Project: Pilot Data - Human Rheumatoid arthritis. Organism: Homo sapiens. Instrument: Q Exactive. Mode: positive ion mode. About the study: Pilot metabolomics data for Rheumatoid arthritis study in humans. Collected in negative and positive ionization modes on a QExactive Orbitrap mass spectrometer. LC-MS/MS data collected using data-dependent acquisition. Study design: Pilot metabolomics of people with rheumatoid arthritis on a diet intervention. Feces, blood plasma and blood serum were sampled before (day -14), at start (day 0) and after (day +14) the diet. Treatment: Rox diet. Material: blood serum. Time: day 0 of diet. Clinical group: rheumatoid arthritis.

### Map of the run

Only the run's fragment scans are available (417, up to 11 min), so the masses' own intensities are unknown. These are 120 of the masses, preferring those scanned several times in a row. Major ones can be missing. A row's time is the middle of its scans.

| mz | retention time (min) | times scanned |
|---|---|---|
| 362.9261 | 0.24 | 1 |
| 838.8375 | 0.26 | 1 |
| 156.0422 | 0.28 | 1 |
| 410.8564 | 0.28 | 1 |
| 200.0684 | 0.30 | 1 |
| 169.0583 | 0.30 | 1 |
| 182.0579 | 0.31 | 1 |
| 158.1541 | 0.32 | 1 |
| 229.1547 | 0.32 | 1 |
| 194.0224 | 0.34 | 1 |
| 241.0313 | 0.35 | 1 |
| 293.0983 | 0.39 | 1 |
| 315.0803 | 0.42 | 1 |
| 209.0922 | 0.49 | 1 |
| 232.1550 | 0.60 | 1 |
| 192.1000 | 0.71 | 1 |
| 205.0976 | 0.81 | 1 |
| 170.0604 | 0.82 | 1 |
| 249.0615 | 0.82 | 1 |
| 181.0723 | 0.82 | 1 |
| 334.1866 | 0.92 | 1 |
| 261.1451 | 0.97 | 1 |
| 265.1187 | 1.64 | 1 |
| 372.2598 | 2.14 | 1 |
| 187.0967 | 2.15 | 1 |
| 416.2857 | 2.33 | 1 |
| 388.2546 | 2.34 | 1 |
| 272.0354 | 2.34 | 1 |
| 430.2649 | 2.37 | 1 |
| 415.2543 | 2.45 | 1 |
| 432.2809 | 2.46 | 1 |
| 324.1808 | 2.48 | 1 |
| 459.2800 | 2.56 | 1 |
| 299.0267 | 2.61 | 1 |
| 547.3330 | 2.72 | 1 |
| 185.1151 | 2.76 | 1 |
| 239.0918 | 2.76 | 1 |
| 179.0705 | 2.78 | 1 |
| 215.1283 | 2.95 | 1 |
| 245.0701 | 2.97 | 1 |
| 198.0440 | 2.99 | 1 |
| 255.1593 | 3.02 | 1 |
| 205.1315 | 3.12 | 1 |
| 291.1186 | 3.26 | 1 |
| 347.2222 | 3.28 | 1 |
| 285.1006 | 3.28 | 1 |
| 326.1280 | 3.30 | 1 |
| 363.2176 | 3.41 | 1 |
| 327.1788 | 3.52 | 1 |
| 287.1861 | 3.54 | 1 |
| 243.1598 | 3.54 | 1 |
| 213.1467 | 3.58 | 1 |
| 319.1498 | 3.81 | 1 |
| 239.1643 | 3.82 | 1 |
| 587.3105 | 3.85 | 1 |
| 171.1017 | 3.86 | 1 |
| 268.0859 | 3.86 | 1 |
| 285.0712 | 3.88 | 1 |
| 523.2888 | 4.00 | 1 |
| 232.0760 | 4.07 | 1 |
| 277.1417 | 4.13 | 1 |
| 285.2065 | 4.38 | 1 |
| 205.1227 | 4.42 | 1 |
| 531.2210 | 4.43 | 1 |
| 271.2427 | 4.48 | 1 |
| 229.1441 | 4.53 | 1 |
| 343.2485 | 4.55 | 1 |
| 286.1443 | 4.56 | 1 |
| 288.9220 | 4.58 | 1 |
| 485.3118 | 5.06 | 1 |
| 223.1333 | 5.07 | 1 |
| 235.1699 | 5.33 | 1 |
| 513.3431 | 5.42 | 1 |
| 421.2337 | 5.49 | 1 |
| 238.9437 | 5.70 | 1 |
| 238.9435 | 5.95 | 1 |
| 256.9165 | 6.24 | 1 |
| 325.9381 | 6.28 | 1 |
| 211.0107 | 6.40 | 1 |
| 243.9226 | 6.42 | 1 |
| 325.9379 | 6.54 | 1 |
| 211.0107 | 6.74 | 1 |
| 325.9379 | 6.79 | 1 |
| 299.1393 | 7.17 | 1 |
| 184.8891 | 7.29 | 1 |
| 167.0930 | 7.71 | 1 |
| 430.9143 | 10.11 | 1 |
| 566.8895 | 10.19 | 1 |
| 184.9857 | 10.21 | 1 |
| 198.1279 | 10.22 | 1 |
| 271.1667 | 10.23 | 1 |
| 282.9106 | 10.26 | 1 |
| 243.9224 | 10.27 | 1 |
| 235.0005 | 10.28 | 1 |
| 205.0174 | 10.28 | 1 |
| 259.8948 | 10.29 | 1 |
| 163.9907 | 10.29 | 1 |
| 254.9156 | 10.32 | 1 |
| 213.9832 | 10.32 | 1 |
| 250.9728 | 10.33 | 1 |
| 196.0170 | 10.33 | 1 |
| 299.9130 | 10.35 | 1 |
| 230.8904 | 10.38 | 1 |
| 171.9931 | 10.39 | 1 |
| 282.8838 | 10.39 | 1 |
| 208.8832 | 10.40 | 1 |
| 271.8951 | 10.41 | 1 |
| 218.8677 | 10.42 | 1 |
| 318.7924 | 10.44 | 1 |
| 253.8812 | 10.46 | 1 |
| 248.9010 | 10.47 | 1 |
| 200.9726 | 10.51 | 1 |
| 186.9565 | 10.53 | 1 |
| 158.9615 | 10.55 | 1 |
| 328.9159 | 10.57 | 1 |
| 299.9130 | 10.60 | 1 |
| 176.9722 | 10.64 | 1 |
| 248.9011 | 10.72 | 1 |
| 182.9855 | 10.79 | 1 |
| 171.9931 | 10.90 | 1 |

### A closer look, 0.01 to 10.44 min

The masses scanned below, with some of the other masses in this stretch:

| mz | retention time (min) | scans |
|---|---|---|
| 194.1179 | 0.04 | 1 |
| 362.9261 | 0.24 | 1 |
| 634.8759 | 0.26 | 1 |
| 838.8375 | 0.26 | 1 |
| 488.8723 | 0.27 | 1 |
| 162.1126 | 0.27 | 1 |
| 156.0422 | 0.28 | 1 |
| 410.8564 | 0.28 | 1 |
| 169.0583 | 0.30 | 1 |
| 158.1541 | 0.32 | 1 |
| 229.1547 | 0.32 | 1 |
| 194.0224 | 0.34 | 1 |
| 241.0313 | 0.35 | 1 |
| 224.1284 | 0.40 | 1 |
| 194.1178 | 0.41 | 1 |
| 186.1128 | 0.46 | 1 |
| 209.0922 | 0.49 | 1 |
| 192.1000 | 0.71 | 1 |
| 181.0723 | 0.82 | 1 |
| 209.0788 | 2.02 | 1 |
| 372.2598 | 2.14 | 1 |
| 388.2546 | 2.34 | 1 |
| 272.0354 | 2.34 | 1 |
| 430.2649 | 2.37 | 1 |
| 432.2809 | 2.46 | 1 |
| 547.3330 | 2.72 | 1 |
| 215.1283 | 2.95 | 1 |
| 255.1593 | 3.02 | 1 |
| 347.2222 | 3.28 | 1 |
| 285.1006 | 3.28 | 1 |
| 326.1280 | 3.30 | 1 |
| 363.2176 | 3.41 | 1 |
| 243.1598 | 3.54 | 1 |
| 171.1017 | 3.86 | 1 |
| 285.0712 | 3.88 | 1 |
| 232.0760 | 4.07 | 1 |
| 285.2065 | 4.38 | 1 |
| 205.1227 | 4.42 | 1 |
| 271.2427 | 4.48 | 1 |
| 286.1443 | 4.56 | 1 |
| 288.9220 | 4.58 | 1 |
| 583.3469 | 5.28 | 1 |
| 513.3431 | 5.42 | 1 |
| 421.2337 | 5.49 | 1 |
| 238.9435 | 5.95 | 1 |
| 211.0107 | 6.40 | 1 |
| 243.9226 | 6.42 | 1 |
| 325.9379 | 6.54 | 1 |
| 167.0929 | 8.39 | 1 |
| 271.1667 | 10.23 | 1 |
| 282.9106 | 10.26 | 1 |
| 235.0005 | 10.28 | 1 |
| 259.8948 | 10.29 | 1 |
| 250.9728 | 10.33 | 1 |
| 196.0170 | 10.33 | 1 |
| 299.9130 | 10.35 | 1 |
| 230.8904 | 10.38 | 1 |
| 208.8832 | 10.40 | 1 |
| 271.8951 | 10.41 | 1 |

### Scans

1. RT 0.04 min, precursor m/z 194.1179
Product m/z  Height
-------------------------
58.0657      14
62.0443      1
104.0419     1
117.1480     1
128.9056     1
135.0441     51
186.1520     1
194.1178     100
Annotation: Ion C11H16NO2+, likely [M+H]+ of C11H15NO2; structure open.
Candidates for C11H15NO2 [M+H]+, with the chance of each: 1,3-Benzodioxolylbutanamine, CCC(N)Cc1ccc2c(c1)OCO2, p=14%; 3-[[ethyl(methyl)amino]methyl]benzoic acid, CCN(C)Cc1cccc(C(=O)O)c1, p=5%; CNC(C)Cc1cccc(C(=O)O)c1 (in silico), p=3%; something else, p=78%
Peak formulas, by exact mass: 58.0657 C3H8N+; 135.0441 C8H7O2+ loss of C3H9N; 194.1178 C11H16NO2+ precursor

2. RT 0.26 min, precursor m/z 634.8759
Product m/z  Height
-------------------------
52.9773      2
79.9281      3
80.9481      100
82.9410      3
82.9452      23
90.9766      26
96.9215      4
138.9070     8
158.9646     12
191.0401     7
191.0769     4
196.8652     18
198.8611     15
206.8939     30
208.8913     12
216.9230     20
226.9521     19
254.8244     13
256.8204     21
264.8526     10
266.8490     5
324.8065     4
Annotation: Reads as salt cluster ion.

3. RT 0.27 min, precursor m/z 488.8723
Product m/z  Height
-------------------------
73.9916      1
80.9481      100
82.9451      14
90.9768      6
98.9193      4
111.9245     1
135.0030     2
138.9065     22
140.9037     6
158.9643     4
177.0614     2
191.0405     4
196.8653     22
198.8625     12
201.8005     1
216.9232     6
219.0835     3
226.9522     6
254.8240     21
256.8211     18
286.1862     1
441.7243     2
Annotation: Reads as inorganic or metal-containing ion.

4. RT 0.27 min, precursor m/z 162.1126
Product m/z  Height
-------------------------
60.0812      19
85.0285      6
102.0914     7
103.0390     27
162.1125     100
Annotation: Composition C7H16NO3+; not identified further.
Peak formulas, by exact mass: 60.0812 C3H10N+; 85.0285 C4H5O2+; 102.0914 C5H12NO+ loss of C2H4O2; 103.0390 C4H7O3+ loss of C3H9N; 162.1125 C7H16NO3+ precursor

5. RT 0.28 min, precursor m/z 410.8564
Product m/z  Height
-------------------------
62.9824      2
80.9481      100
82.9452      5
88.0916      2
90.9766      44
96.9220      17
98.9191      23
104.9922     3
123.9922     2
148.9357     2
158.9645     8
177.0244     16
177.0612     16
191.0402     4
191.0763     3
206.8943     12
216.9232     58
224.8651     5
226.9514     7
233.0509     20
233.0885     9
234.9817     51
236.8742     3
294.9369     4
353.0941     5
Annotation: Reads as inorganic or metal-containing ion.

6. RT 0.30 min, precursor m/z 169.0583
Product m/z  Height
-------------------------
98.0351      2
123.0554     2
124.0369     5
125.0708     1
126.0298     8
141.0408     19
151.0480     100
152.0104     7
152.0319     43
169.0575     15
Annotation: C5H10N2O3, seen as [M+Na]+; assigned to Glutamine, NC(=O)CCC(N)C(=O)O. Class: Carboxylic acids and derivatives.
Candidates for C5H10N2O3 [M+Na]+, with the chance of each: Glutamine, NC(=O)CCC(N)C(=O)O, p=92%; something else, p=8%
Peak formulas, by exact mass: 124.0369 C4H7NNaO2+ loss of CH3NO; 151.0480 C5H8N2NaO2+ loss of H2O; 152.0319 C5H7NNaO3+ loss of NH3; 169.0575 C5H10N2NaO3+ precursor

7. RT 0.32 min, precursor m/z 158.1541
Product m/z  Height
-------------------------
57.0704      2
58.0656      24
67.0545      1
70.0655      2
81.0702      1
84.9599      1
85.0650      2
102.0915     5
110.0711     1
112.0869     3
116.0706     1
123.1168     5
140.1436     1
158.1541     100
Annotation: [M+H]+ of C9H19NO, probably 2,2,6,6-Tetramethyl-4-piperidinol, CC1(C)CC(O)CC(C)(C)N1.
Candidates for C9H19NO [M+H]+, with the chance of each: 2,2,6,6-Tetramethyl-4-piperidinol, CC1(C)CC(O)CC(C)(C)N1, p=76%; something else, p=24%
Peak formulas, by exact mass: 57.0704 C4H9+; 58.0656 C3H8N+; 70.0655 C4H8N+ loss of C5H12O; 81.0702 C6H9+; 85.0650 C5H9O+ loss of C4H11N; 102.0915 C5H12NO+ loss of C4H8; 123.1168 C9H15+ loss of H2O + NH3; 158.1541 C9H20NO+ precursor

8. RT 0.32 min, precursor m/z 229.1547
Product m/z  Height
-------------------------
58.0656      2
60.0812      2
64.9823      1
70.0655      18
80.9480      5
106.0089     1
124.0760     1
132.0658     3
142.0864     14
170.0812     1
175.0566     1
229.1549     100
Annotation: Composition C11H21N2O3+; not identified further. Class: Carboxylic acids and derivatives.
Peak formulas, by exact mass: 58.0656 C3H8N+; 60.0812 C3H10N+; 70.0655 C4H8N+; 124.0760 C7H10NO+; 132.0658 C5H10NO3+ loss of C6H11N; 142.0864 C7H12NO2+ loss of C4H9NO; 170.0812 C8H12NO3+ loss of C3H9N; 229.1549 C11H21N2O3+ precursor

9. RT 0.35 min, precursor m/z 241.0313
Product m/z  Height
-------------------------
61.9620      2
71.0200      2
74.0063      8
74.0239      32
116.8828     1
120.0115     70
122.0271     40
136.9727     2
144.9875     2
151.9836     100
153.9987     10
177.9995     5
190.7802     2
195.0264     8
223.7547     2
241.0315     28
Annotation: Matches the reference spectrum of Cystine. Formula C6H12N2O4S2, ion [M+H]+, structure NC(CSSCC(N)C(=O)O)C(=O)O. Class: Organic acids and derivatives > Carboxylic acids and derivatives.
Peak formulas, by exact mass: 74.0063 C2H4NS+; 74.0239 C2H4NO2+; 120.0115 C3H6NO2S+; 122.0271 C3H8NO2S+; 136.9727 C3H5O2S2+; 151.9836 C3H6NO2S2+ loss of C3H7NO2; 153.9987 C3H8NO2S2+ loss of C3H5NO2; 177.9995 C5H8NO2S2+ loss of CH5NO2; 195.0264 C5H11N2O2S2+ loss of CH2O2; 241.0315 C6H13N2O4S2+ precursor

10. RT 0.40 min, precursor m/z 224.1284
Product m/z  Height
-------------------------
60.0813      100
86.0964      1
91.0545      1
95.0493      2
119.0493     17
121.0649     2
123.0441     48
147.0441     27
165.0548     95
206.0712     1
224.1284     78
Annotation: Composition C12H18NO3+; not identified further. Class: Carboxylic acids and derivatives.
Peak formulas, by exact mass: 60.0813 C3H10N+; 119.0493 C8H7O+; 123.0441 C7H7O2+; 147.0441 C9H7O2+; 165.0548 C9H9O3+ loss of C3H9N; 224.1284 C12H18NO3+ precursor

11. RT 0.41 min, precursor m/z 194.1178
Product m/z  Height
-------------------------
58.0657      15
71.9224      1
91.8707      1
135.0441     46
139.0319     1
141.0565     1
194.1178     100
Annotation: Ion C11H16NO2+, likely [M+H]+ of C11H15NO2; structure open.
Candidates for C11H15NO2 [M+H]+, with the chance of each: 1,3-Benzodioxolylbutanamine, CCC(N)Cc1ccc2c(c1)OCO2, p=13%; 3-[[ethyl(methyl)amino]methyl]benzoic acid, CCN(C)Cc1cccc(C(=O)O)c1, p=4%; CNC(C)Cc1cccc(C(=O)O)c1 (in silico), p=3%; something else, p=80%
Peak formulas, by exact mass: 58.0657 C3H8N+; 135.0441 C8H7O2+ loss of C3H9N; 194.1178 C11H16NO2+ precursor

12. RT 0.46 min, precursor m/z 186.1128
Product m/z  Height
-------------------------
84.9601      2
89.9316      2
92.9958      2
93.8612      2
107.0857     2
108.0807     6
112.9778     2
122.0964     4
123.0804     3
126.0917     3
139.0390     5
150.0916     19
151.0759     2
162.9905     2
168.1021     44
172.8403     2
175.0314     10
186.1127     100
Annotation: Ion C9H16NO3+, likely [M+H]+ of C9H15NO3; structure open.
Candidates for C9H15NO3 [M+H]+, with the chance of each: Ecgonine, CN1C2CCC1C(C(=O)O)C(O)C2, p=18%; CC1(O)CCC(=O)N2C(O)CCC21, p=11%; prima-1, O=C1C2CCN(CC2)C1(CO)CO, p=10%; CC1(O)CN2CCCC2C1C(=O)O, p=6%; something else, p=55%
Peak formulas, by exact mass: 107.0857 C8H11+ loss of CH5NO3; 108.0807 C7H10N+ loss of C2H6O3; 122.0964 C8H12N+ loss of CH2O2 + H2O; 123.0804 C8H11O+ loss of CH5NO2; 126.0917 C7H12NO+ loss of C2H4O2; 150.0916 C9H12NO+ loss of 2 H2O; 151.0759 C9H11O2+ loss of H2O + NH3; 168.1021 C9H14NO2+ loss of H2O; 186.1127 C9H16NO3+ precursor

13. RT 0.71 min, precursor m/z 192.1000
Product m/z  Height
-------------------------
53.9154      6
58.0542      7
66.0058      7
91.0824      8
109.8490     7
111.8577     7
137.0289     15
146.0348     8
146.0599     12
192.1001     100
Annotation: Ion formula probably C9H15NNaO2+. Another ion of the same compound would help confirm this.

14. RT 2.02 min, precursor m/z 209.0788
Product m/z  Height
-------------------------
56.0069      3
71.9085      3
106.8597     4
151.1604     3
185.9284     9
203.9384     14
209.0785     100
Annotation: Composition C9H14NaO4+; not identified further. Another ion of the same compound would help confirm this.

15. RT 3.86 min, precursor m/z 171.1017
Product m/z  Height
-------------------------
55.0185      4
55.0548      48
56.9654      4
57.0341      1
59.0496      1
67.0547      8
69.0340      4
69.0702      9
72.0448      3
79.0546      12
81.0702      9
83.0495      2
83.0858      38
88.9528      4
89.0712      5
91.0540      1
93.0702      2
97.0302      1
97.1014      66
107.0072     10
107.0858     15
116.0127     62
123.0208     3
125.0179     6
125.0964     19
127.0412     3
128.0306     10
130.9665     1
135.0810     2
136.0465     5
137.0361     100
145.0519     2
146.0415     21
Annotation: Composition C9H15O3+; not identified further.
Candidates, with the chance of each: Azelaic acid, O=C(O)CCCCCCCC(=O)O as [M+H-H2O]+, p=9%; 4-butyloxane-2,6-dione, CCCCC1CC(=O)OC(=O)C1 as [M+H]+, p=4%; something else, p=87%
Peak formulas, by exact mass: 55.0185 C3H3O+; 55.0548 C4H7+; 67.0547 C5H7+; 69.0340 C4H5O+; 69.0702 C5H9+; 79.0546 C6H7+ loss of C3H8O3; 81.0702 C6H9+ loss of C3H6O3; 83.0858 C6H11+ loss of C3H4O3; 97.1014 C7H13+ loss of C2H2O3; 107.0858 C8H11+ loss of CH2O2 + H2O; 125.0964 C8H13O+ loss of CH2O2

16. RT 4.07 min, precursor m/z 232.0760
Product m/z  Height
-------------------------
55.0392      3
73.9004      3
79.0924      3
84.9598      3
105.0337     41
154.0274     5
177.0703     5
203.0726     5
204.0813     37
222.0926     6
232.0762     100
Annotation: [M+H-H2O]+ of C16H11NO2, probably 2-Cyano-3,3-diphenylacrylic acid, N#CC(C(=O)O)=C(c1ccccc1)c1ccccc1. Class: Benzene and substituted derivatives.
Candidates for C16H11NO2 [M+H-H2O]+, with the chance of each: 2-Cyano-3,3-diphenylacrylic acid, N#CC(C(=O)O)=C(c1ccccc1)c1ccccc1, p=79%; something else, p=21%
Peak formulas, by exact mass: 105.0337 C7H5O+; 177.0703 C14H9+ loss of C2HNO; 203.0726 C15H9N+•; 204.0813 C15H10N+ loss of CO; 232.0762 C16H10NO+ precursor

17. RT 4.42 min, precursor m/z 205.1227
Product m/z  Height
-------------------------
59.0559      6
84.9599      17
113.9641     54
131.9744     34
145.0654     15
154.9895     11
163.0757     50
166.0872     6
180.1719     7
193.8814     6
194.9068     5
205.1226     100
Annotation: Ion formula probably C13H17O2+. This spectrum alone may not be enough to confirm it.

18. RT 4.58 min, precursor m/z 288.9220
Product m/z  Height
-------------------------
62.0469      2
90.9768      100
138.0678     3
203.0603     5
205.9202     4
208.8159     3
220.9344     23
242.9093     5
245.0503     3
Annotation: Reads as inorganic or metal-containing ion.

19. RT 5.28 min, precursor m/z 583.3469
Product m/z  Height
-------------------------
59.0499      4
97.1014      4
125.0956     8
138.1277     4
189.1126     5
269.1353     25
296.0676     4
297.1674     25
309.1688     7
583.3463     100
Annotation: Small ions: 138.1277 C9H16N+, 97.1014 C7H13+.

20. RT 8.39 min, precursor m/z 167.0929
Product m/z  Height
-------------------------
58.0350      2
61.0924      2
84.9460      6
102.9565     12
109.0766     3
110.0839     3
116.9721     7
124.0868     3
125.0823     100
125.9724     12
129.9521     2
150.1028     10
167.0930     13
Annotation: Ion formula probably C7H11N4O+. This spectrum alone may not be enough to confirm it.
Peak formulas, by exact mass: 125.0823 C5H9N4+ loss of C2H2O; 167.0930 C7H11N4O+ precursor

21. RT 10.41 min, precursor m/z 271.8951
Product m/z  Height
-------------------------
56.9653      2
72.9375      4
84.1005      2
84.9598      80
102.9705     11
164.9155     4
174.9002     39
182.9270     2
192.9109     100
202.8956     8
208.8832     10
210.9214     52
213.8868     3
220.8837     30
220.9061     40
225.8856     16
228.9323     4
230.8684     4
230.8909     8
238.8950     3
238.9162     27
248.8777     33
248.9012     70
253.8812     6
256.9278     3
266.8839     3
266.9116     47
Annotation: Reads as inorganic or metal-containing ion.

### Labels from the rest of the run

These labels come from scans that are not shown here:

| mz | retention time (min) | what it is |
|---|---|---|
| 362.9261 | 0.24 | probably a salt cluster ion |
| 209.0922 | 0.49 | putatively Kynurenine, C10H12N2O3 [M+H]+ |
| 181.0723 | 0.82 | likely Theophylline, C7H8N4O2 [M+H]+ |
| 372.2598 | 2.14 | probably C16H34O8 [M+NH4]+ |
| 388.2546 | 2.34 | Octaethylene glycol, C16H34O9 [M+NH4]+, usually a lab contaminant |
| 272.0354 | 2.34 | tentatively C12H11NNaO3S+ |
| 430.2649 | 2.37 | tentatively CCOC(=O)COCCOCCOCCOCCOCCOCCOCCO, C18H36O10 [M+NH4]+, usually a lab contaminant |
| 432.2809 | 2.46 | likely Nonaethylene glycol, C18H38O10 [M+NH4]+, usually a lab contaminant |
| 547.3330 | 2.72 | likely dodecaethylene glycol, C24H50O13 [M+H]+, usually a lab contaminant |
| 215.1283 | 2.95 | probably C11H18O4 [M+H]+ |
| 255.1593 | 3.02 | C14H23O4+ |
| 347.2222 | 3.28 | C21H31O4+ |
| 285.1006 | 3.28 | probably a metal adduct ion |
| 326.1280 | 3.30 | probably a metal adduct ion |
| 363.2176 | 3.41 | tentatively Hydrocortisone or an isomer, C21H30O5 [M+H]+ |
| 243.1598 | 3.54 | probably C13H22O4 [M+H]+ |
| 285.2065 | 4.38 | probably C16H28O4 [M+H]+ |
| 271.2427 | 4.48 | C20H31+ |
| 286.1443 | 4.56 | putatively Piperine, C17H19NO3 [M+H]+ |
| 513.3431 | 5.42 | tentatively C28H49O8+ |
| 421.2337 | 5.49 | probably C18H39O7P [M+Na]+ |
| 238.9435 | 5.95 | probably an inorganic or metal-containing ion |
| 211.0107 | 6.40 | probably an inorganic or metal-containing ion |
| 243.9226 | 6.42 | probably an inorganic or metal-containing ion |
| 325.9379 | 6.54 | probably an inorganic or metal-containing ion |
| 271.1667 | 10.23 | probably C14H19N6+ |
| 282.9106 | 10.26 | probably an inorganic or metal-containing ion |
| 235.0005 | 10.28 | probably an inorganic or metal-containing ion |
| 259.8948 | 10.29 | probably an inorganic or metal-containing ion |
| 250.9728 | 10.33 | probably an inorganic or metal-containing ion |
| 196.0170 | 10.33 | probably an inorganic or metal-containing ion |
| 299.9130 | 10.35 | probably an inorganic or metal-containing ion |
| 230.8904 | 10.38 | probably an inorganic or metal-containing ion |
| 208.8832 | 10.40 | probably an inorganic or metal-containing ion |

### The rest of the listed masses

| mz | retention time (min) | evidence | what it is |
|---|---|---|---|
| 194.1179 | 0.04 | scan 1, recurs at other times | probably C11H15NO2 [M+H]+ (perhaps background, or a peak's tail) |
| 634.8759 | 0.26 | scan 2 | probably a salt cluster ion |
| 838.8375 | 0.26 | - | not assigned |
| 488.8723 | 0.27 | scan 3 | probably an inorganic or metal-containing ion |
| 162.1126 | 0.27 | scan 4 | C7H16NO3+ |
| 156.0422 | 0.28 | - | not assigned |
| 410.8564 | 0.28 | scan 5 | probably an inorganic or metal-containing ion |
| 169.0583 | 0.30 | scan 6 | Glutamine, C5H10N2O3 [M+Na]+ |
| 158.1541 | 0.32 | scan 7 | likely 2,2,6,6-Tetramethyl-4-piperidinol, C9H19NO [M+H]+, usually a lab contaminant |
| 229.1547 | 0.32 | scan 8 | C11H21N2O3+ |
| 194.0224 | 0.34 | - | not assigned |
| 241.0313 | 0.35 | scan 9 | putatively Cystine, C6H12N2O4S2 [M+H]+ |
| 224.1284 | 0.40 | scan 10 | C12H18NO3+ |
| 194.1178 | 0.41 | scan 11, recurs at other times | probably C11H15NO2 [M+H]+ (perhaps background, or a peak's tail) |
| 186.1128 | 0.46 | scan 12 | probably C9H15NO3 [M+H]+ |
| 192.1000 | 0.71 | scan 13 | tentatively C9H15NNaO2+ |
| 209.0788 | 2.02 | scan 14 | probably C9H14NaO4+ |
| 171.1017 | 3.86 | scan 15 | C9H15O3+ |
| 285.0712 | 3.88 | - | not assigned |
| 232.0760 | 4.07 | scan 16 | likely 2-Cyano-3,3-diphenylacrylic acid, C16H11NO2 [M+H-H2O]+ |
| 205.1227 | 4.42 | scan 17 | tentatively C13H17O2+ |
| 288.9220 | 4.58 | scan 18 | probably an inorganic or metal-containing ion |
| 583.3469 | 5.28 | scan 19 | not assigned |
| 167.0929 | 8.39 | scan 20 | tentatively C7H11N4O+ |
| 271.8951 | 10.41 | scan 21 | probably an inorganic or metal-containing ion |